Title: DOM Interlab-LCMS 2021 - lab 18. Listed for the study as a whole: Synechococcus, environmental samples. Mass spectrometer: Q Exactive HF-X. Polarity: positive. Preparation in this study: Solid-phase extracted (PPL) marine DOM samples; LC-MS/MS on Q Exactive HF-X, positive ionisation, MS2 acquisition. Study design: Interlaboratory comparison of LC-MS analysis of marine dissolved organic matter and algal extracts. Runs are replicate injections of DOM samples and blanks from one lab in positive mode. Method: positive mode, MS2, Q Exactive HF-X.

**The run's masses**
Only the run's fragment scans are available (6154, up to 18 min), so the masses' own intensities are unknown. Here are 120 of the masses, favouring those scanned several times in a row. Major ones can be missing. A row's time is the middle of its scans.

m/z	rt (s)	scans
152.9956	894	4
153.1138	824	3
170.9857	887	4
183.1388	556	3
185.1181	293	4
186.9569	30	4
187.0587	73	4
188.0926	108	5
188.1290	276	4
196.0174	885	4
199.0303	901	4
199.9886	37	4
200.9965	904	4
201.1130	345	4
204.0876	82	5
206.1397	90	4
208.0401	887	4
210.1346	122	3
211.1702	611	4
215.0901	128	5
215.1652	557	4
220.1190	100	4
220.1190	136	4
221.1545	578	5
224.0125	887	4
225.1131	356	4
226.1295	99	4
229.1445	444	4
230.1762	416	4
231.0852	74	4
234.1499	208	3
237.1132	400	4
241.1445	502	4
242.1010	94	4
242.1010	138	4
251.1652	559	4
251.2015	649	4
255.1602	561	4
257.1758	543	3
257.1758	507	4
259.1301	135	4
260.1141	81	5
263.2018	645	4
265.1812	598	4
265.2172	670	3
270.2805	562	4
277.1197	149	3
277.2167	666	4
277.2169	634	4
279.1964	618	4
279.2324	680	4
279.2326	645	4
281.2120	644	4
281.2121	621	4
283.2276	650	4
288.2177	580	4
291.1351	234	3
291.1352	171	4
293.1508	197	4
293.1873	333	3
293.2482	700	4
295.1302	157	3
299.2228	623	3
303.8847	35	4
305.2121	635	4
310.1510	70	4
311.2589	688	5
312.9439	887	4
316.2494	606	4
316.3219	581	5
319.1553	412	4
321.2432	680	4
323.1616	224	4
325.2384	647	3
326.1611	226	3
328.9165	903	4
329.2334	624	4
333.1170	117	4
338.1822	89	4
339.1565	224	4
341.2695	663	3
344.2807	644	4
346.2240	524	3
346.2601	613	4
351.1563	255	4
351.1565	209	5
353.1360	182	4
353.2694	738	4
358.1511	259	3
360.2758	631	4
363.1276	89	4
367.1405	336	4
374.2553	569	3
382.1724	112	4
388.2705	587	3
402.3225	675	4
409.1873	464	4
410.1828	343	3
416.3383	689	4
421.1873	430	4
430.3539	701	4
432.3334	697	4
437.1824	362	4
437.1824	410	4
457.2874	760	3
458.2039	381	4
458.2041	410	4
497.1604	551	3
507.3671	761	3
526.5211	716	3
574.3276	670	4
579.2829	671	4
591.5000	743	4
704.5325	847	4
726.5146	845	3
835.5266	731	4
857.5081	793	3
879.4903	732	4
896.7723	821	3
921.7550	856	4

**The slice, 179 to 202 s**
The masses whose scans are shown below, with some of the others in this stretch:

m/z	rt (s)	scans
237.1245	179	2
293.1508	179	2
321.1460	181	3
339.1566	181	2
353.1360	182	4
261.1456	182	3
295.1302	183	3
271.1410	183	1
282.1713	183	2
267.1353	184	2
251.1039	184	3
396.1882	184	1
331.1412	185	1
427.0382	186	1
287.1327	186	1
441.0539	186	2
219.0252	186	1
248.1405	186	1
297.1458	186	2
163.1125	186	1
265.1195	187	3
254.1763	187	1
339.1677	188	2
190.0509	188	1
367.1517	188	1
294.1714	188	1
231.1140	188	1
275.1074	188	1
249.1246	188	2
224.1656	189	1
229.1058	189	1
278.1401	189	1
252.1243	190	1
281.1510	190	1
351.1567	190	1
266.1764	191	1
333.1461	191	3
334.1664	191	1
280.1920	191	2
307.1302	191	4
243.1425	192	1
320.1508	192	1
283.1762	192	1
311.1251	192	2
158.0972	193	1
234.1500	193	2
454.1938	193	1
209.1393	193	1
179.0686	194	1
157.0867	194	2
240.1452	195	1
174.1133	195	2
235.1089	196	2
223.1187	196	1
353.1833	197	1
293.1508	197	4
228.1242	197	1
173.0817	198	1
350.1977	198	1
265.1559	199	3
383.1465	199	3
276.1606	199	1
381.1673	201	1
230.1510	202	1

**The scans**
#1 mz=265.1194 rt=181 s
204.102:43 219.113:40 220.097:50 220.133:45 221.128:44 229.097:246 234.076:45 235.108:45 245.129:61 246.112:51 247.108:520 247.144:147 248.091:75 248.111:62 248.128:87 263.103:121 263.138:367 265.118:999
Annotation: The ion is C13H17N2O4+.

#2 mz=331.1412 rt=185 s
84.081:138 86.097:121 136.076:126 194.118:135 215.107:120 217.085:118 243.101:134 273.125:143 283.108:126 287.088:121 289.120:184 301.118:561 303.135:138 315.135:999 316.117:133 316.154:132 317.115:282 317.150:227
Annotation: Low-mass fragments fit 86.097 C5H12N+, 84.081 C5H10N+.

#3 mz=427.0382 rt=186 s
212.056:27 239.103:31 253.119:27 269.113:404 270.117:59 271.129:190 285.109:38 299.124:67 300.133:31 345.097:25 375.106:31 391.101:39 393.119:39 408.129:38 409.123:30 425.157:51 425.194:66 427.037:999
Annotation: Unknown.

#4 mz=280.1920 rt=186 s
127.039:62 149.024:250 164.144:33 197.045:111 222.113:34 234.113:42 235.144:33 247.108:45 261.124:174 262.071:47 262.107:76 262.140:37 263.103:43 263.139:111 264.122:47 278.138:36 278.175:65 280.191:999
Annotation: Low-mass fragments fit 164.144 C11H18N+.

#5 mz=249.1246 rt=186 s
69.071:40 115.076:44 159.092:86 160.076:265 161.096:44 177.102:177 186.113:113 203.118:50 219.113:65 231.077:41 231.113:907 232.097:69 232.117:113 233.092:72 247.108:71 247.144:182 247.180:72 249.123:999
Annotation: Ion formula probably C13H17N2O3+. (p = 0.90).
Peak assignments: 69.071 = C5H9+; 115.076 = C6H11O2+; 159.092 = C10H11N2+ (loss of C3H6O3); 160.076 = C10H10NO+ (loss of C3H7NO2); 161.096 = C11H13O+ (loss of C2H4N2O2); 177.102 = C10H13N2O+ (loss of C3H4O2); 203.118 = C12H15N2O+ (loss of CH2O2); 219.113 = C12H15N2O2+ (loss of CH2O); 231.113 = C13H15N2O2+ (loss of H2O); 232.097 = C13H14NO3+ (loss of NH3); 233.092 = C12H13N2O3+ (loss of CH4); 249.123 = precursor

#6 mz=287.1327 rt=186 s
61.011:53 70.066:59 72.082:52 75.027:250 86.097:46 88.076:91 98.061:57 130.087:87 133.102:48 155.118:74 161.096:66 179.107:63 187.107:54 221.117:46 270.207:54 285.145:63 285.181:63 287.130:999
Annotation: Low-mass fragments fit 133.102 C10H13+, 98.061 C5H8NO+, 88.076 C4H10NO+, 86.097 C5H12N+, 72.082 C4H10N+, 70.066 C4H8N+.

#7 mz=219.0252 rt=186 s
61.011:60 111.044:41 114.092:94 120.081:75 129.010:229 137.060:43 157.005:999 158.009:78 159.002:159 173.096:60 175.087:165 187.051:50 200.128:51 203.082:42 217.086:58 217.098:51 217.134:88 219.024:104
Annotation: No confident match or formula.

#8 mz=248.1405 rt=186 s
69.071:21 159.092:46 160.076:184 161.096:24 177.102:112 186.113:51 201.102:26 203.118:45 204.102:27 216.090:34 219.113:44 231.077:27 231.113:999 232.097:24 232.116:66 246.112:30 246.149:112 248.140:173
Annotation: The ion is C13H18N3O2+. (p = 0.98).
Peak assignments: 159.092 = C10H11N2+ (loss of C3H7NO2); 160.076 = C10H10NO+ (loss of C3H8N2O); 177.102 = C10H13N2O+ (loss of C3H5NO); 203.118 = C12H15N2O+ (loss of CH3NO); 219.113 = C12H15N2O2+ (loss of CH3N); 231.113 = C13H15N2O2+ (loss of NH3); 248.140 = precursor

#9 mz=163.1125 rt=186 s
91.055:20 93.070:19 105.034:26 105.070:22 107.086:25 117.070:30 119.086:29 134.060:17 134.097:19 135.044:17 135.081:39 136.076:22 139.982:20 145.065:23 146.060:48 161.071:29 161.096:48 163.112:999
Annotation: The ion is C11H15O+. (p = 0.97).
Peak assignments: 91.055 = C7H7+ (loss of C4H8O); 93.070 = C7H9+ (loss of C4H6O); 105.034 = C7H5O+ (loss of C4H10); 105.070 = C8H9+ (loss of C3H6O); 107.086 = C8H11+ (loss of C3H4O); 117.070 = C9H9+ (loss of C2H6O); 119.086 = C9H11+ (loss of C2H4O); 135.081 = C9H11O+ (loss of C2H4); 163.112 = precursor

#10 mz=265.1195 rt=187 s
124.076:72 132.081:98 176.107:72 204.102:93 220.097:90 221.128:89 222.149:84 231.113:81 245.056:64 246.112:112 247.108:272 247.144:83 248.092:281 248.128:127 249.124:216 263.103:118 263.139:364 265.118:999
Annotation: Ion formula probably C13H17N2O4+. This scan alone may not settle the call.

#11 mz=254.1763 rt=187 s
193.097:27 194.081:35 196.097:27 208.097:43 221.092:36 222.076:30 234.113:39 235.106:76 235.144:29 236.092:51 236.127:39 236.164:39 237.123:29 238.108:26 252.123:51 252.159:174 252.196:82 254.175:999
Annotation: Likely formula C14H23NO3 ([M+H]+, ion C14H24NO3+).

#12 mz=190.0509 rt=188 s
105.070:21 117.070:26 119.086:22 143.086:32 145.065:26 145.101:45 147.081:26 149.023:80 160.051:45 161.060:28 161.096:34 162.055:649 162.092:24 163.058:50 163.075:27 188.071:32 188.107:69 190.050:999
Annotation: Likely formula C10H7NO3 ([M+H]+, ion C10H8NO3+). (p = 0.85).
Peak assignments: 149.023 = C8H5O3+ (loss of C2H3N); 162.055 = C9H8NO2+ (loss of CO); 190.050 = precursor

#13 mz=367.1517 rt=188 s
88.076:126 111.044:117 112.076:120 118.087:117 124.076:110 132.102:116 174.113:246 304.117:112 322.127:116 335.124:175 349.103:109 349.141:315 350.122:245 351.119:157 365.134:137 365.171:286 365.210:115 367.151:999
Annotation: Ion formula probably C17H23N2O7+. This scan alone may not settle the call. (p = 0.74).
Peak assignments: 88.076 = C4H10NO+; 111.044 = C6H7O2+; 112.076 = C6H10NO+; 118.087 = C5H12NO2+; 124.076 = C7H10NO+; 132.102 = C6H14NO2+; 174.113 = C8H16NO3+; 304.117 = C16H18NO5+ (loss of CH5NO2); 335.124 = C16H19N2O6+ (loss of CH4O); 349.141 = C17H21N2O6+ (loss of H2O); 351.119 = C16H19N2O7+ (loss of CH4); 367.151 = precursor

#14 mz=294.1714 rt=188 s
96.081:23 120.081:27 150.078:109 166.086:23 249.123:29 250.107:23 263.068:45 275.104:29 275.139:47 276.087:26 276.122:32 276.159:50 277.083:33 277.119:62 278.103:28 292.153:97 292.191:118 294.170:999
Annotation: Ion formula probably C16H24NO4+. This spectrum alone may not be enough to confirm it.

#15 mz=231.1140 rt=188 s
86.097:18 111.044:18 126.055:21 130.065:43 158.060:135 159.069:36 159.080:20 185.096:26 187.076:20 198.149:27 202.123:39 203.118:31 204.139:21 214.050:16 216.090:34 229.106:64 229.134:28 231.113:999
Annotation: Likely formula C13H14N2O2 ([M+H]+, ion C13H15N2O2+). (p = 0.78).
Peak assignments: 111.044 = C6H7O2+; 126.055 = C6H8NO2+; 130.065 = C9H8N+; 158.060 = C10H8NO+ (loss of C3H7NO); 159.069 = C10H9NO+•; 159.080 = C11H11O+ (loss of C2H4N2O); 187.076 = C12H11O2+ (loss of CH4N2); 203.118 = C12H15N2O+ (loss of CO); 216.090 = C12H12N2O2+•; 231.113 = precursor

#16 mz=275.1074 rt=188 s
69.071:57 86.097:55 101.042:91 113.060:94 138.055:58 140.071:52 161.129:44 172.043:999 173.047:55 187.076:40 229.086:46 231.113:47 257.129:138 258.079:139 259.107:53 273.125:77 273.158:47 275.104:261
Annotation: Ion formula probably C11H19N2O4S+. (p = 0.72).
Peak assignments: 69.071 = C5H9+; 86.097 = C5H12N+; 101.042 = C5H9S+; 113.060 = C6H9O2+; 138.055 = C7H8NO2+; 140.071 = C7H10NO2+; 161.129 = C7H17N2O2+; 172.043 = C7H10NO2S+; 258.079 = C11H16NO4S+ (loss of NH3); 275.104 = precursor

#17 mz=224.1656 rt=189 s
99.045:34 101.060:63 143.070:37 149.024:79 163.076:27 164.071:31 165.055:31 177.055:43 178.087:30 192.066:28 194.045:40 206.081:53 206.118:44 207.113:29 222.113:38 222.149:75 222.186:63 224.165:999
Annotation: Likely formula C13H21NO2 ([M+H]+, ion C13H22NO2+).

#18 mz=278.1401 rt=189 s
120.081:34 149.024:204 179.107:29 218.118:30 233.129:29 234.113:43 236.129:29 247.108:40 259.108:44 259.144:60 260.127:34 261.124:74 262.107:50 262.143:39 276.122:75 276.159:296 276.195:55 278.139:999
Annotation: Ion formula probably C15H20NO4+.

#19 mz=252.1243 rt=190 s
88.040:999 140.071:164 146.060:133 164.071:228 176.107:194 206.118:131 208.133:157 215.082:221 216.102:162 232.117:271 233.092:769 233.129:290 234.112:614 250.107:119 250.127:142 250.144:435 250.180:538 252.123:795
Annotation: Likely formula C13H17NO4 ([M+H]+, ion C13H18NO4+). (p = 0.95).
Peak assignments: 88.040 = C3H6NO2+; 140.071 = C7H10NO2+; 146.060 = C9H8NO+; 164.071 = C9H10NO2+ (loss of C4H8O2); 176.107 = C11H14NO+ (loss of C2H4O3); 206.118 = C12H16NO2+ (loss of CH2O2); 208.133 = C12H18NO2+ (loss of CO2); 216.102 = C13H14NO2+ (loss of 2 H2O); 234.112 = C13H16NO3+ (loss of H2O); 252.123 = precursor

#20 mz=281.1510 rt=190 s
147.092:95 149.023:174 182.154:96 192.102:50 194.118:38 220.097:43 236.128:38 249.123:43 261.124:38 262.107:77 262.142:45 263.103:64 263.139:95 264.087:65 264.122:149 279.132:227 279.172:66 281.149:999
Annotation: The ion is C14H21N2O4+. (p = 0.98).
Peak assignments: 147.092 = C9H11N2+; 149.023 = C8H5O3+; 182.154 = C11H20NO+ (loss of C3HNO3); 192.102 = C11H14NO2+ (loss of C3H7NO2); 194.118 = C11H16NO2+ (loss of C3H5NO2); 220.097 = C12H14NO3+ (loss of C2H7NO); 236.128 = C13H18NO3+ (loss of CH3NO); 249.123 = C13H17N2O3+ (loss of CH4O); 263.139 = C14H19N2O3+ (loss of H2O); 264.122 = C14H18NO4+ (loss of NH3); 281.149 = precursor

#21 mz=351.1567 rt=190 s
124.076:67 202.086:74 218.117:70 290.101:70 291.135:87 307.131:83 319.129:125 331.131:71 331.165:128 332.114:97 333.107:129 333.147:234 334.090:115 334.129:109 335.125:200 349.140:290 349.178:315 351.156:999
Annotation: Ion formula probably C17H23N2O6+. This scan alone may not settle the call. (p = 0.72).
Peak assignments: 124.076 = C7H10NO+; 202.086 = C12H12NO2+; 218.117 = C13H16NO2+; 291.135 = C15H19N2O4+ (loss of C2H4O2); 307.131 = C15H19N2O5+ (loss of C2H4O); 319.129 = C16H19N2O5+ (loss of CH4O); 333.147 = C17H21N2O5+ (loss of H2O); 334.129 = C17H20NO6+ (loss of NH3); 335.125 = C16H19N2O6+ (loss of CH4); 351.156 = precursor

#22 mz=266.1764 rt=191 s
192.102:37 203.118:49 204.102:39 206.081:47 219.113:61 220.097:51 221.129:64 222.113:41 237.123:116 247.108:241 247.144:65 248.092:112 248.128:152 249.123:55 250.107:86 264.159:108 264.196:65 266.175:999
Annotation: Ion formula probably C15H24NO3+.

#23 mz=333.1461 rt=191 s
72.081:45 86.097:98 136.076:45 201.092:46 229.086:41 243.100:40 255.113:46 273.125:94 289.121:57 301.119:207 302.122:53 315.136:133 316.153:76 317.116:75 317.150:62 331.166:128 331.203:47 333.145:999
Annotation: Ion formula probably C17H21N2O5+. This scan alone may not settle the call. (p = 0.75).
Peak assignments: 72.081 = C4H10N+; 86.097 = C5H12N+; 136.076 = C8H10NO+; 201.092 = C13H13O2+; 229.086 = C14H13O3+; 255.113 = C15H15N2O2+ (loss of C2H6O3); 273.125 = C15H17N2O3+ (loss of C2H4O2); 301.119 = C16H17N2O4+ (loss of CH4O); 315.136 = C17H19N2O4+ (loss of H2O); 333.145 = precursor

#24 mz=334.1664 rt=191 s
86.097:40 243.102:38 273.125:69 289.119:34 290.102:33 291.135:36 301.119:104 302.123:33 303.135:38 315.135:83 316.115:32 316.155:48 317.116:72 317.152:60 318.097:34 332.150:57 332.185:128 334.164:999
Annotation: Mass differences fit H2O to 316.155, C3H9NO2 to 243.102. Low-mass fragments fit 86.097 C5H12N+.

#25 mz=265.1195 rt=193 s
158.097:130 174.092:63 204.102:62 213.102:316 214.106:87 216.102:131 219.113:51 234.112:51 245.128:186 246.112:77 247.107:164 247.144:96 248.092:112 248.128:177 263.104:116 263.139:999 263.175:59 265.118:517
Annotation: Ion formula probably C13H17N2O4+.

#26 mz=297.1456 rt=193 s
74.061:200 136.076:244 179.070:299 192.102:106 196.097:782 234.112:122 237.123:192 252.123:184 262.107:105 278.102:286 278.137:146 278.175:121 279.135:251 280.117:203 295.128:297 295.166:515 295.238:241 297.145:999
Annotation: Likely formula C14H20N2O5 ([M+H]+, ion C14H21N2O5+). (p = 0.96). Likely class: Carboxylic acids and derivatives.
Peak assignments: 74.061 = C3H8NO+; 136.076 = C8H10NO+; 179.070 = C10H11O3+; 192.102 = C11H14NO2+; 196.097 = C10H14NO3+; 234.112 = C13H16NO3+ (loss of CH5NO2); 237.123 = C12H17N2O3+ (loss of C2H4O2); 252.123 = C13H18NO4+ (loss of CH3NO); 262.107 = C14H16NO4+ (loss of H2O + NH3); 279.135 = C14H19N2O4+ (loss of H2O); 280.117 = C14H18NO5+ (loss of NH3); 297.145 = precursor

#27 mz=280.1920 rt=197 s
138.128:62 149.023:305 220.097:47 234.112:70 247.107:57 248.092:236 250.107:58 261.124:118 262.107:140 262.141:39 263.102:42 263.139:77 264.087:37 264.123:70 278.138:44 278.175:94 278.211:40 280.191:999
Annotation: Ion formula probably C16H26NO3+.

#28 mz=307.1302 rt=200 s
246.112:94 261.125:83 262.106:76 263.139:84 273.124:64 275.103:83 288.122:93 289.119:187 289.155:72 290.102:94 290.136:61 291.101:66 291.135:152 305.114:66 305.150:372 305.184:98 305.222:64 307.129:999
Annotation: Ion formula probably C15H19N2O5+. (p = 0.72).
Peak assignments: 246.112 = C14H16NO3+ (loss of CH3NO2); 261.125 = C14H17N2O3+ (loss of CH2O2); 262.106 = C14H16NO4+ (loss of CH3NO); 263.139 = C14H19N2O3+ (loss of CO2); 275.103 = C14H15N2O4+ (loss of CH4O); 289.119 = C15H17N2O4+ (loss of H2O); 290.102 = C15H16NO5+ (loss of NH3); 307.129 = precursor

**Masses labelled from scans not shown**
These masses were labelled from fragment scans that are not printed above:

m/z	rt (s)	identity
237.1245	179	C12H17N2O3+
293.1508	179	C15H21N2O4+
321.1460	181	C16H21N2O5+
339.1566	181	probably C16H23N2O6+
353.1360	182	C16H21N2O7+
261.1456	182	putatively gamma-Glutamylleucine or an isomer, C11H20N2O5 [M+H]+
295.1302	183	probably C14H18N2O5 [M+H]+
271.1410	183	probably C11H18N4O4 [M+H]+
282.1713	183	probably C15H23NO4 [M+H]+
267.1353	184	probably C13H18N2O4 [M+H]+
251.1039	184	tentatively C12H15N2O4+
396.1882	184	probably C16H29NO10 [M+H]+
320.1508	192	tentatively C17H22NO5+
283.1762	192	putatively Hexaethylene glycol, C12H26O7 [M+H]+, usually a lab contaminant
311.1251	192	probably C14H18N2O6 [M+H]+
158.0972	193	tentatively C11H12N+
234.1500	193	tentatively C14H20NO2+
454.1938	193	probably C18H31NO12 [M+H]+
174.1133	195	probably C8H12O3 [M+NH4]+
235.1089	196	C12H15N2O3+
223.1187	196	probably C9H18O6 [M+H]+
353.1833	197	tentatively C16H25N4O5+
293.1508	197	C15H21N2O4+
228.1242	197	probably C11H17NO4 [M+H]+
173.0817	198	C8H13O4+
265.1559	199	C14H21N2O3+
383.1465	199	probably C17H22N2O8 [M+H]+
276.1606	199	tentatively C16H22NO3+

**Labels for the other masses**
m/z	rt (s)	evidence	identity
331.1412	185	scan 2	unknown
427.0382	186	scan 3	unknown
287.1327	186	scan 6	unknown
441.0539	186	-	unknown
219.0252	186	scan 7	unknown
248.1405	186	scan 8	C13H18N3O2+
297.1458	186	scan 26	probably C14H20N2O5 [M+H]+
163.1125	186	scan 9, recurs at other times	C11H15O+ (perhaps background, or a peak's tail)
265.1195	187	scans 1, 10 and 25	probably C13H17N2O4+
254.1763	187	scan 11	probably C14H23NO3 [M+H]+
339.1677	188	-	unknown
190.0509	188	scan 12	probably C10H7NO3 [M+H]+
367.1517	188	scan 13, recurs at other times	tentatively C17H23N2O7+ (perhaps background, or a peak's tail)
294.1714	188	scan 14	tentatively C16H24NO4+
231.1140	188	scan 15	probably C13H14N2O2 [M+H]+
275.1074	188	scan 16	tentatively C11H19N2O4S+
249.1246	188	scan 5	tentatively C13H17N2O3+
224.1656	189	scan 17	probably C13H21NO2 [M+H]+
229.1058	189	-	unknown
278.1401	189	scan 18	tentatively C15H20NO4+
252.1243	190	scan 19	probably C13H17NO4 [M+H]+
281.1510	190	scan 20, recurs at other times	C14H21N2O4+ (perhaps background, or a peak's tail)
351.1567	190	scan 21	tentatively C17H23N2O6+
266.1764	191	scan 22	tentatively C15H24NO3+
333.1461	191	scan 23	tentatively C17H21N2O5+
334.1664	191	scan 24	unknown
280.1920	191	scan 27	tentatively C16H26NO3+
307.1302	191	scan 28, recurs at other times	tentatively C15H19N2O5+ (perhaps background, or a peak's tail)
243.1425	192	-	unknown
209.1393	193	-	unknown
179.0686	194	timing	probably [M+Na]+ of the molecule that gives 174.1133 (C8H12O3)
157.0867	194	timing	probably [M+H]+ of the molecule that gives 174.1133 (C8H12O3)
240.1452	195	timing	probably [M+NH4]+ of the molecule that gives 223.1187 (C9H18O6)
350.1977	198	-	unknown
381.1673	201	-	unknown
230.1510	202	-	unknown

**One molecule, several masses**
- At 195 s, 3 masses probably come from one molecule, C8H12O3: 174.1133 [M+NH4]+, 157.0867 [M+H]+ and 179.0686 [M+Na]+.
- At 196 s, 2 masses probably come from one molecule, C9H18O6: 223.1187 [M+H]+ and 240.1452 [M+NH4]+.